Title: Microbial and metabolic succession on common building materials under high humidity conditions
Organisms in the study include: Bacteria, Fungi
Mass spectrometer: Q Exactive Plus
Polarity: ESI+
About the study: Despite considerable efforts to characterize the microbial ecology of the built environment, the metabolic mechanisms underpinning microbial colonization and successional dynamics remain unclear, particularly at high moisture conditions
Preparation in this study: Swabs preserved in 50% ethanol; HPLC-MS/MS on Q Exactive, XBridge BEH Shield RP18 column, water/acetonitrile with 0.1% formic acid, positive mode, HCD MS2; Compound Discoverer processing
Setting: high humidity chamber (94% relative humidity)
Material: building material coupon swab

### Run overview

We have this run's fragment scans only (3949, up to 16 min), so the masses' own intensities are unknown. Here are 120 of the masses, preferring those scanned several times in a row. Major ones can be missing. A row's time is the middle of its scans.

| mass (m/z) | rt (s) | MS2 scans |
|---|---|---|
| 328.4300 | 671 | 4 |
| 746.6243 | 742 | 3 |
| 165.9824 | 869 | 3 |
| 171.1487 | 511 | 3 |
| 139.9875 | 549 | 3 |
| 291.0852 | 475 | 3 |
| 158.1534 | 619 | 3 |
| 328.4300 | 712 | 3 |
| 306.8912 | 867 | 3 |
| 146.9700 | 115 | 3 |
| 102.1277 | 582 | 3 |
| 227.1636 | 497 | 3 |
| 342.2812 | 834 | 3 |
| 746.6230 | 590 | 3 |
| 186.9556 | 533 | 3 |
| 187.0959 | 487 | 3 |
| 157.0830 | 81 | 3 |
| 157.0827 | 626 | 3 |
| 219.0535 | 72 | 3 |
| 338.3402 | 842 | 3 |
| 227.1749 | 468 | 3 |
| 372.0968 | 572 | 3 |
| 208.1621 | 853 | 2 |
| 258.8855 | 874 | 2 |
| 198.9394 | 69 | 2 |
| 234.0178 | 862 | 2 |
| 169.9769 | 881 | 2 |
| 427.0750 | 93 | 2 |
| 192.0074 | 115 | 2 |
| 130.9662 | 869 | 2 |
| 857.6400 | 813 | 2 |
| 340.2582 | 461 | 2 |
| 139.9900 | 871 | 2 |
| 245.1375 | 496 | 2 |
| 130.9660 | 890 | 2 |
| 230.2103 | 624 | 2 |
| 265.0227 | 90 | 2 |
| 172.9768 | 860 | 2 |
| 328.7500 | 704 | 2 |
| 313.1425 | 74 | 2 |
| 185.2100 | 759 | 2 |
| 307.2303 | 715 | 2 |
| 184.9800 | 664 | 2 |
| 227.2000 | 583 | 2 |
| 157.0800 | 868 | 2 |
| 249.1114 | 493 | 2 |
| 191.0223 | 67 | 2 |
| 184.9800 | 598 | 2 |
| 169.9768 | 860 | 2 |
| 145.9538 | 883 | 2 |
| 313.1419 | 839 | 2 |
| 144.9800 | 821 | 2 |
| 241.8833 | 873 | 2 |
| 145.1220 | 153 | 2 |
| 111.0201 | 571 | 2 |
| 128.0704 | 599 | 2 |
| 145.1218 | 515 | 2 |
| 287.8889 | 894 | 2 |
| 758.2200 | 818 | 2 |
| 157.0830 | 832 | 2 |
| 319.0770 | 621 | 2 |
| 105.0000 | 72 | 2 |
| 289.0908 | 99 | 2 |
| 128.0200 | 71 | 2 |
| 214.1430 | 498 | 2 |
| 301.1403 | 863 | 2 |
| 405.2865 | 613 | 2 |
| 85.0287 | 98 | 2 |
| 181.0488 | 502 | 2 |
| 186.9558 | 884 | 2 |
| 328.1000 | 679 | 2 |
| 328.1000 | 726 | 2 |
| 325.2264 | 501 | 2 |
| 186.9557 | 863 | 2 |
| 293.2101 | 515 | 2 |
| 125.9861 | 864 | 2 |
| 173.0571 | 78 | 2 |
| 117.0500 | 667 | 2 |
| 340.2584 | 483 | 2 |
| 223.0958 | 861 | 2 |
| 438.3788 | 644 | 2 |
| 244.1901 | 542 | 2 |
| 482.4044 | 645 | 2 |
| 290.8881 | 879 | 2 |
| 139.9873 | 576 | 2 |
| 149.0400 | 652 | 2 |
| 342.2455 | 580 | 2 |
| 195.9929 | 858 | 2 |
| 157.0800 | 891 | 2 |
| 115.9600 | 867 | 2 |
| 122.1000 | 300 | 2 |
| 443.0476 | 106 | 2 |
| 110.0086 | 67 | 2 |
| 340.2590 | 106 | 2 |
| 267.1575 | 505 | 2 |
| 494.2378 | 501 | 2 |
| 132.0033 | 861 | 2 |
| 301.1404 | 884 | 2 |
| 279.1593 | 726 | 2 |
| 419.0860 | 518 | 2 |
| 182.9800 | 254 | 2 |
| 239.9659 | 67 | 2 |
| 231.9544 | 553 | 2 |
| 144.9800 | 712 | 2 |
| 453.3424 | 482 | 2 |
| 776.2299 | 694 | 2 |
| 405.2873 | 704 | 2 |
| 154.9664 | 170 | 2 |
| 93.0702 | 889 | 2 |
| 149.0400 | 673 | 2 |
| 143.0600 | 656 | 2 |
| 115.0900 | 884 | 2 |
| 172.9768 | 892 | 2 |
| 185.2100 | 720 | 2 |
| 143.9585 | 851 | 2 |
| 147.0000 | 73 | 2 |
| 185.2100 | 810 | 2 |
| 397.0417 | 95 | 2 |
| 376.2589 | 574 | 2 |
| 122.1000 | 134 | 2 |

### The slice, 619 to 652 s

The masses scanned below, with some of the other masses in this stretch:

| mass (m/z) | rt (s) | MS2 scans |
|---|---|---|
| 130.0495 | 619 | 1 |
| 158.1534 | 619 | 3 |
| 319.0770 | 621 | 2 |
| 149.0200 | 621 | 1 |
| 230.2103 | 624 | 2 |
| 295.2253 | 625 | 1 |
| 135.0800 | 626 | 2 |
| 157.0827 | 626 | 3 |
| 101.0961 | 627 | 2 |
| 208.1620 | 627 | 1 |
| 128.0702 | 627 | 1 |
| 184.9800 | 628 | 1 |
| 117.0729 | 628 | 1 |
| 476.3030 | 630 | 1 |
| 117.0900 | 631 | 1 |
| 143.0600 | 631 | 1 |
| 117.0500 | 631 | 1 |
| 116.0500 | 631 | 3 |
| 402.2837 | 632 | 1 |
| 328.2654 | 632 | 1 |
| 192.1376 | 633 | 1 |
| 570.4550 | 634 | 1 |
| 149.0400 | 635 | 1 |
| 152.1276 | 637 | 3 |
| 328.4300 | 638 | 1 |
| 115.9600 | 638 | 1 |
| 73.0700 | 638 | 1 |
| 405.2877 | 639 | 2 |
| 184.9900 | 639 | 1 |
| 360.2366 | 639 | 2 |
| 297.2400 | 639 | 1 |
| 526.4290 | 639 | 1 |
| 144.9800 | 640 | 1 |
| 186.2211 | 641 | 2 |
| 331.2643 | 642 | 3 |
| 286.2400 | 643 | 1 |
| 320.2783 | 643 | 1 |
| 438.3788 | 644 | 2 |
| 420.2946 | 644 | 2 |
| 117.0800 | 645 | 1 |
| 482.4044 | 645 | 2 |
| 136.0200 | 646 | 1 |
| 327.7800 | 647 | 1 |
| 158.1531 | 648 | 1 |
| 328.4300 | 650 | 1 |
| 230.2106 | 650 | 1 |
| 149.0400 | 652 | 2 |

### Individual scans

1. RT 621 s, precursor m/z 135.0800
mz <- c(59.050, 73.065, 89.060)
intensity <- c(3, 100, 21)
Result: Composition C9H11O+; not identified further.

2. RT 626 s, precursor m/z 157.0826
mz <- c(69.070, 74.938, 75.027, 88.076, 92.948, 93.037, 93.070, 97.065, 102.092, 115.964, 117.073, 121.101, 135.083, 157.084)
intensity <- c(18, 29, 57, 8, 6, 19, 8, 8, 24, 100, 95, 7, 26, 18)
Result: Best ion formula, uncertain: C6H14NaO3+. Another ion of the same compound would help confirm this. Much of the strong signal is not assigned to this ion.

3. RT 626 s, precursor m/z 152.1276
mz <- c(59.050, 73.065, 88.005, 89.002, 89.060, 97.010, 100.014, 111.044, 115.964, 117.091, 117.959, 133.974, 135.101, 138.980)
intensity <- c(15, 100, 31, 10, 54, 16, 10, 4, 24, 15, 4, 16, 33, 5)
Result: Tentatively 2-(2-Ethoxyethoxy)ethanol, CCOCCOCCO (C6H14O3, [M+NH4]+). Likely class: Organooxygen compounds.
Candidates for C6H14O3 [M+NH4]+, with the chance of each: 2-(2-Ethoxyethoxy)ethanol, CCOCCOCCO, p=0.65; not listed, p=0.35
Peak assignments: 135.101: C6H15O3+ loss of NH3; 117.091: C6H13O2+ loss of H2O + NH3; 89.060: C4H9O2+; 73.065: C4H9O+; 59.050: C3H7O+

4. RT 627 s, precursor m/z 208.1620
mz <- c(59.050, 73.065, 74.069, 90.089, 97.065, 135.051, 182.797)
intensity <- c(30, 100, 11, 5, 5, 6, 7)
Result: Ion C10H23O4+, likely [M+H]+ of C10H22O4; structure open. Likely class: Organooxygen compounds. The selected precursor is its M+1 isotope peak.

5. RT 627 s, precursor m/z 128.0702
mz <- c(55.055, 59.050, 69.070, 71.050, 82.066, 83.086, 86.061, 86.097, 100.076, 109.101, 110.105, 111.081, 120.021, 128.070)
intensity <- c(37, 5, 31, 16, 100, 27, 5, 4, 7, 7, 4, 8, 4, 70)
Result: Composition C6H10NO2+; not identified further. Likely class: Carboxylic acids and derivatives.
Candidates for C6H9NO2 [M+H]+, with the chance of each: 2,3,4,5-tetrahydropyridine-2-carboxylic acid, O=C(O)C1CCCC=N1, p=0.14; 4-methyl-2,3-dihydro-1H-pyrrole-2-carboxylic acid, CC1=CNC(C(=O)O)C1, p=0.13; not listed, p=0.73
Peak assignments: 128.070: C6H10NO2+ (precursor); 100.076: C5H10NO+ loss of CO; 86.061: C4H8NO+ loss of C2H2O; 82.066: C5H8N+ loss of CH2O2; 71.050: C4H7O+ loss of C2H3NO; 69.070: C5H9+ loss of CHNO2; 59.050: C3H7O+ loss of C3H3NO; 55.055: C4H7+ loss of C2H3NO2

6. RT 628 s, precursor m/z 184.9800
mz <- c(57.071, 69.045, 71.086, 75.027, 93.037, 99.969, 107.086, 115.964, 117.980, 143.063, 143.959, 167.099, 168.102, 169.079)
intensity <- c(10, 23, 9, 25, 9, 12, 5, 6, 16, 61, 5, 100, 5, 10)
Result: Formula: undetermined. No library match.

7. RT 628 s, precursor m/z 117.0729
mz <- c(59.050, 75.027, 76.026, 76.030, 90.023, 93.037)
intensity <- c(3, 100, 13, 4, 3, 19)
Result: Precursor loses C3H6 to 75.027. Ranked ion formulas (unconfirmed): C6H13S+ 0.12. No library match.

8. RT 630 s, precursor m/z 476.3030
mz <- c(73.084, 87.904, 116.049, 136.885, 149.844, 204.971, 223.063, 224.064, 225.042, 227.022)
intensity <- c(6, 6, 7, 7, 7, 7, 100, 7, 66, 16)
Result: Reads as siloxane background ion.

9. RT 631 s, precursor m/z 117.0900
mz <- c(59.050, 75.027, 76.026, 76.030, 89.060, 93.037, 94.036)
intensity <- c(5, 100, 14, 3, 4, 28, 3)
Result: Best ion formula, uncertain: C6H13O2+. This scan alone may not settle the call. Much of the strong signal is not assigned to this ion.

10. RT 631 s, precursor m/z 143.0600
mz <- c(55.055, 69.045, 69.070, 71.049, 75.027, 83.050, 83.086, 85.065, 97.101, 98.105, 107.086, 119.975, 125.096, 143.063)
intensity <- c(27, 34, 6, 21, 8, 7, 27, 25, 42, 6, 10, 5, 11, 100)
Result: By mass alone: 69.070 C5H9+, 69.045 C3H5N2+. Formula: undetermined. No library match.

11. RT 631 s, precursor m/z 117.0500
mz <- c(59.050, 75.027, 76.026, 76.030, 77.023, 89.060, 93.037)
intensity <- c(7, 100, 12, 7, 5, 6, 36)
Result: Formula: undetermined. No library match.

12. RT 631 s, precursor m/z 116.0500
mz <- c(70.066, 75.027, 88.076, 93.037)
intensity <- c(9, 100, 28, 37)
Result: Formula: undetermined. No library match.

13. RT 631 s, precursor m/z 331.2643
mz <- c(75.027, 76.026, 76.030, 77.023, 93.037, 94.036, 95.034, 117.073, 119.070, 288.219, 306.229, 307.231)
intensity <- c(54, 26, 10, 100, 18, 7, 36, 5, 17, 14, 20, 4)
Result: By mass alone: 119.070 C5H11O3+, 77.023 C2H5O3+. Formula: undetermined. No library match.

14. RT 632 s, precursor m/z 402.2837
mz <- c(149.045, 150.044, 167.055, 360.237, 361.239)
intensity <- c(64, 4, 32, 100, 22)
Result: Reads as siloxane background ion.

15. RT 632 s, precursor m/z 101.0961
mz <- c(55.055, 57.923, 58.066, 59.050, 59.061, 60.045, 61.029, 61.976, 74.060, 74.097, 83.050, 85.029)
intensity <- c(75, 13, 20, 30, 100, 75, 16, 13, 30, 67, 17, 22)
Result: Ion C6H13O+, likely [M+H]+ of C6H12O; structure open. Much of the strong signal is not assigned to this ion.

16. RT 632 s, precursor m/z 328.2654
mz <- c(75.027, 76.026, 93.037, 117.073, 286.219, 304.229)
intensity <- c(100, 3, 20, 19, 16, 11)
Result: Precursor loses C3H6 to 286.219. Ranked ion formulas (unconfirmed): C19H38NOS+ 0.45. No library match.

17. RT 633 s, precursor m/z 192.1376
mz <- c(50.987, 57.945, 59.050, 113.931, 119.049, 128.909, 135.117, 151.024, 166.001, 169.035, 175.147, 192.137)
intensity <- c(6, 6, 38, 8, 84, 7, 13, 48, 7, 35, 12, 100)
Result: Composition C12H18NO+; not identified further. Likely class: Benzene and substituted derivatives. This scan alone may not settle the call.
Peak assignments: 192.137: C12H18NO+ (precursor); 135.117: C10H15+ loss of C2H3NO; 119.049: C8H7O+ loss of C4H11N; 59.050: C3H7O+ loss of C9H11N

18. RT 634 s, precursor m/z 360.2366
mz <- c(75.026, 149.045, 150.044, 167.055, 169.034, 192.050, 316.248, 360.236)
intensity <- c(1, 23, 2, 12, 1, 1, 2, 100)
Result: Reads as siloxane background ion.

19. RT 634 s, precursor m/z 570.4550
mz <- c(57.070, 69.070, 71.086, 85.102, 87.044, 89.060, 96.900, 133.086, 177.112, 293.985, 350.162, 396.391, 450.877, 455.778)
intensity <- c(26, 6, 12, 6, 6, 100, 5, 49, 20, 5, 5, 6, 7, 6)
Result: Tentatively CCCCCCCCCCCCCOCCOCCOCCOCCOCCOCCOCCOCCO or a related isomer (C29H60O9, [M+NH4]+). Likely class: Organooxygen compounds.
Peak assignments: 177.112: C8H17O4+; 133.086: C6H13O3+; 89.060: C4H9O2+; 87.044: C4H7O2+; 85.102: C6H13+; 71.086: C5H11+; 69.070: C5H9+; 57.070: C4H9+

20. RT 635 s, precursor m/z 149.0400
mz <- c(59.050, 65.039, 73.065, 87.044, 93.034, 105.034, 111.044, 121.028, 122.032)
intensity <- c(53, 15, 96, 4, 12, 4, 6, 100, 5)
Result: By mass alone: 73.065 C4H9O+, 59.050 C3H7O+. Formula: undetermined. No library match.

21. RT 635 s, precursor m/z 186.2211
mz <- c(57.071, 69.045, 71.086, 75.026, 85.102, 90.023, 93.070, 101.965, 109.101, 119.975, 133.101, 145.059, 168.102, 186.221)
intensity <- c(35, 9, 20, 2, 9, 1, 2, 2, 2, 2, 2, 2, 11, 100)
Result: Composition C12H28N+; not identified further. Likely class: Organonitrogen compounds.
Peak assignments: 186.221: C12H28N+ (precursor); 85.102: C6H13+ loss of C6H15N; 71.086: C5H11+ loss of C7H17N; 57.071: C4H9+ loss of C8H19N

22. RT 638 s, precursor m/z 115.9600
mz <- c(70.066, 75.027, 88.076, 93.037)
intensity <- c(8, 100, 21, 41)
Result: Formula: undetermined. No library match.

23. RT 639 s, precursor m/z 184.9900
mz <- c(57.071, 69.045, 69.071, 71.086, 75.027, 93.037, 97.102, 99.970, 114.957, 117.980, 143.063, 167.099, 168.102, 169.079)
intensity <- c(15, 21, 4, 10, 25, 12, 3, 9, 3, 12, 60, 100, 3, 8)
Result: Formula: undetermined. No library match.

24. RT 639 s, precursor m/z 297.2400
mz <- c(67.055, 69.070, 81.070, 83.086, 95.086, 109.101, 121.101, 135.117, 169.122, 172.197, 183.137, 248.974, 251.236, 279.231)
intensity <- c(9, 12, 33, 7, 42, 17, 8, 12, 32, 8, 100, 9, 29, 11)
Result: Best ion formula, uncertain: C18H33O3+. This scan alone may not settle the call.
Peak assignments: 279.231: C18H31O2+ loss of H2O; 251.236: C17H31O+ loss of CH2O2; 183.137: C11H19O2+ loss of C7H14O; 169.122: C10H17O2+ loss of C8H16O; 135.117: C10H15+ loss of C8H18O3; 121.101: C9H13+ loss of C9H20O3; 109.101: C8H13+ loss of C10H20O3; 95.086: C7H11+; 83.086: C6H11+; 81.070: C6H9+; 69.070: C5H9+; 67.055: C5H7+

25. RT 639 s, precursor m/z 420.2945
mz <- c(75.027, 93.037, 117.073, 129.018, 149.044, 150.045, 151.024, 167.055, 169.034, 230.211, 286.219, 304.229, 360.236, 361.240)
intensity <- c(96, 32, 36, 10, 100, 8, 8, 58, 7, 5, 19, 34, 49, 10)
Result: Ranked ion formulas (unconfirmed): C22H46NO2S2+ 0.68. Top candidate: [M+H]+ of C22H45NO2S2. If C22H46NO2S2+: peaks explained: 360.236 C19H38NOS2+, 304.229 C16H34NO2S+, 286.219 C16H32NOS+, 230.211 C13H28NO2+, 169.034 C5H13O2S2+, 167.055 C6H15OS2+, 151.024 C5H11OS2+, 149.044 C6H13S2+, 117.073 C6H13S+, 93.037 C3H9OS+, 75.027 C3H7S+. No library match.

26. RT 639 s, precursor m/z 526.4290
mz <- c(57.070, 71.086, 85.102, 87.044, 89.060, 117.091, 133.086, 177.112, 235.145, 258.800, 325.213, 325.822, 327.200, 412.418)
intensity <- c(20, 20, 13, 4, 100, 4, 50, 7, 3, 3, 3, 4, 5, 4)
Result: Tentatively CCCCCCCCCCCCCOCCOCCOCCOCCOCCOCCOCCO or a related isomer (C27H56O8, [M+NH4]+). Likely class: Organooxygen compounds.
Peak assignments: 327.200: C14H31O8+ loss of C13H29N; 87.044: C4H7O2+; 85.102: C6H13+; 71.086: C5H11+; 57.070: C4H9+

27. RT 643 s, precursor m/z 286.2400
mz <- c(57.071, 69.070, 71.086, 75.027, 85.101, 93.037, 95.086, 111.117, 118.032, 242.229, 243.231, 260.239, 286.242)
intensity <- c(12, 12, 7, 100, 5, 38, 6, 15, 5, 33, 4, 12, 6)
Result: By mass alone: 71.086 C5H11+, 69.070 C5H9+, 57.071 C4H9+. Formula: undetermined. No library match.

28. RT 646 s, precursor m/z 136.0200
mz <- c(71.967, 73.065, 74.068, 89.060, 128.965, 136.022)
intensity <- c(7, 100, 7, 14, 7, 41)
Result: Formula: undetermined. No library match.

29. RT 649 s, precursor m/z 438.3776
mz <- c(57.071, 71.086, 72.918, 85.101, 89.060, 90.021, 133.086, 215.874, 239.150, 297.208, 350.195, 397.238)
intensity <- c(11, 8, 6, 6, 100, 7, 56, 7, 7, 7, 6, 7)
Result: Ion C23H52NO6+, likely [M+NH4]+ of C23H48O6; structure open. Likely class: Organooxygen compounds.
Candidates for C23H48O6 [M+NH4]+, with the chance of each: 2-[2-[2-[2-(2-tridecoxyethoxy)ethoxy]ethoxy]ethoxy]ethanol, CCCCCCCCCCCCCOCCOCCOCCOCCOCCO, p=0.28; not listed, p=0.72
Peak assignments: 239.150: C10H23O6+ loss of C13H29N; 85.101: C6H13+; 71.086: C5H11+; 57.071: C4H9+

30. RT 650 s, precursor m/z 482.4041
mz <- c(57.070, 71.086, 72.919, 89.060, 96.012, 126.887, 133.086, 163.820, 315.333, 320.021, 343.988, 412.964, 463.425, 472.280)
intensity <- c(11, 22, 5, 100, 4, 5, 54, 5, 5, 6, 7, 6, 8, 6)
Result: Ion C25H56NO7+, likely [M+NH4]+ of C25H52O7; structure open. Likely class: Organooxygen compounds.
Candidates for C25H52O7 [M+NH4]+, with the chance of each: CCCCCCCCCCCCCOCCOCCOCCOCCOCCOCCO, p=0.51; CC(C)CCCCCCCCCCOCCOCCOCCOCCOCCOCCO, p=0.04; not listed, p=0.45
Peak assignments: 71.086: C5H11+; 57.070: C4H9+

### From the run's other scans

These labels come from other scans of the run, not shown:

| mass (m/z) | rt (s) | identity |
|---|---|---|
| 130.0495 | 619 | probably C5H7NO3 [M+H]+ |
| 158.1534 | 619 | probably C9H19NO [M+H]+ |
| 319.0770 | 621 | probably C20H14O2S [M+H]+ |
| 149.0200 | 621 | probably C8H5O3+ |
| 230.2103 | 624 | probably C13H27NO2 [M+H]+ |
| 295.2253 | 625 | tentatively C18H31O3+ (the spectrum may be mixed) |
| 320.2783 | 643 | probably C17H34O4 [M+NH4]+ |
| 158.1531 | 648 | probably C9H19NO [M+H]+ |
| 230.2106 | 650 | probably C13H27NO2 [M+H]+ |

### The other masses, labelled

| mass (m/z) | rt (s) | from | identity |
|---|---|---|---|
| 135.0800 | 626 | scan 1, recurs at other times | probably C9H11O+ (perhaps background, or a peak's tail) |
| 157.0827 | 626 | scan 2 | tentatively C6H14NaO3+ (the spectrum may be mixed) |
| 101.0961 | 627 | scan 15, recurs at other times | probably C6H12O [M+H]+ (the spectrum may be mixed) (perhaps background, or a peak's tail) |
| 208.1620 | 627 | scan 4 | perhaps an isotope peak of C10H23O4+ |
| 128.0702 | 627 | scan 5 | C6H10NO2+ |
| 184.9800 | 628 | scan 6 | no label |
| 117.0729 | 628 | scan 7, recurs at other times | no label (perhaps background, or a peak's tail) |
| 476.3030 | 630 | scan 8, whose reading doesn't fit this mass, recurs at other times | no label (perhaps background, or a peak's tail) |
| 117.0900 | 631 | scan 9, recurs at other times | tentatively C6H13O2+ (the spectrum may be mixed) (perhaps background, or a peak's tail) |
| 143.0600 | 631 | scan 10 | no label |
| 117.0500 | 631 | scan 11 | no label |
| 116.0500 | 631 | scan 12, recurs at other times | no label (perhaps background, or a peak's tail) |
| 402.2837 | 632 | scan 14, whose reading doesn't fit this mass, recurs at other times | no label (perhaps background, or a peak's tail) |
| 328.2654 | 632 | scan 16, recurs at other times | no label (perhaps background, or a peak's tail) |
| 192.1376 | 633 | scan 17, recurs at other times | probably C12H18NO+ (perhaps background, or a peak's tail) |
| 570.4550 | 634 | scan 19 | tentatively CCCCCCCCCCCCCOCCOCCOCCOCCOCCOCCOCCOCCO or an isomer, C29H60O9 [M+NH4]+, usually a lab contaminant |
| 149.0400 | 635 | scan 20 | no label |
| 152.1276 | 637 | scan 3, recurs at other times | tentatively 2-(2-Ethoxyethoxy)ethanol, C6H14O3 [M+NH4]+, usually a lab contaminant (perhaps background, or a peak's tail) |
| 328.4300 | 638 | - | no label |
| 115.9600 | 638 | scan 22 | no label |
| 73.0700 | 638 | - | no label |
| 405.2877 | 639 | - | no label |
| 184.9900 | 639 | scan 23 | no label |
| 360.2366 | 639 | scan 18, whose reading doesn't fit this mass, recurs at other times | no label (perhaps background, or a peak's tail) |
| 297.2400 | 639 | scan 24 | tentatively C18H33O3+ |
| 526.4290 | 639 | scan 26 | tentatively CCCCCCCCCCCCCOCCOCCOCCOCCOCCOCCOCCO or an isomer, C27H56O8 [M+NH4]+, usually a lab contaminant |
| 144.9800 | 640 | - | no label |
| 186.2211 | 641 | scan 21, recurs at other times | C12H28N+ (perhaps background, or a peak's tail) |
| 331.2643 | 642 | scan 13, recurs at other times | no label (perhaps background, or a peak's tail) |
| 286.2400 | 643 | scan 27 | no label |
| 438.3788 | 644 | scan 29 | probably C23H48O6 [M+NH4]+ |
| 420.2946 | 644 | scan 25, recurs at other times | no label (perhaps background, or a peak's tail) |
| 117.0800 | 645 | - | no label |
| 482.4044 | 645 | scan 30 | probably C25H52O7 [M+NH4]+ |
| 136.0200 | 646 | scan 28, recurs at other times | no label (perhaps background, or a peak's tail) |
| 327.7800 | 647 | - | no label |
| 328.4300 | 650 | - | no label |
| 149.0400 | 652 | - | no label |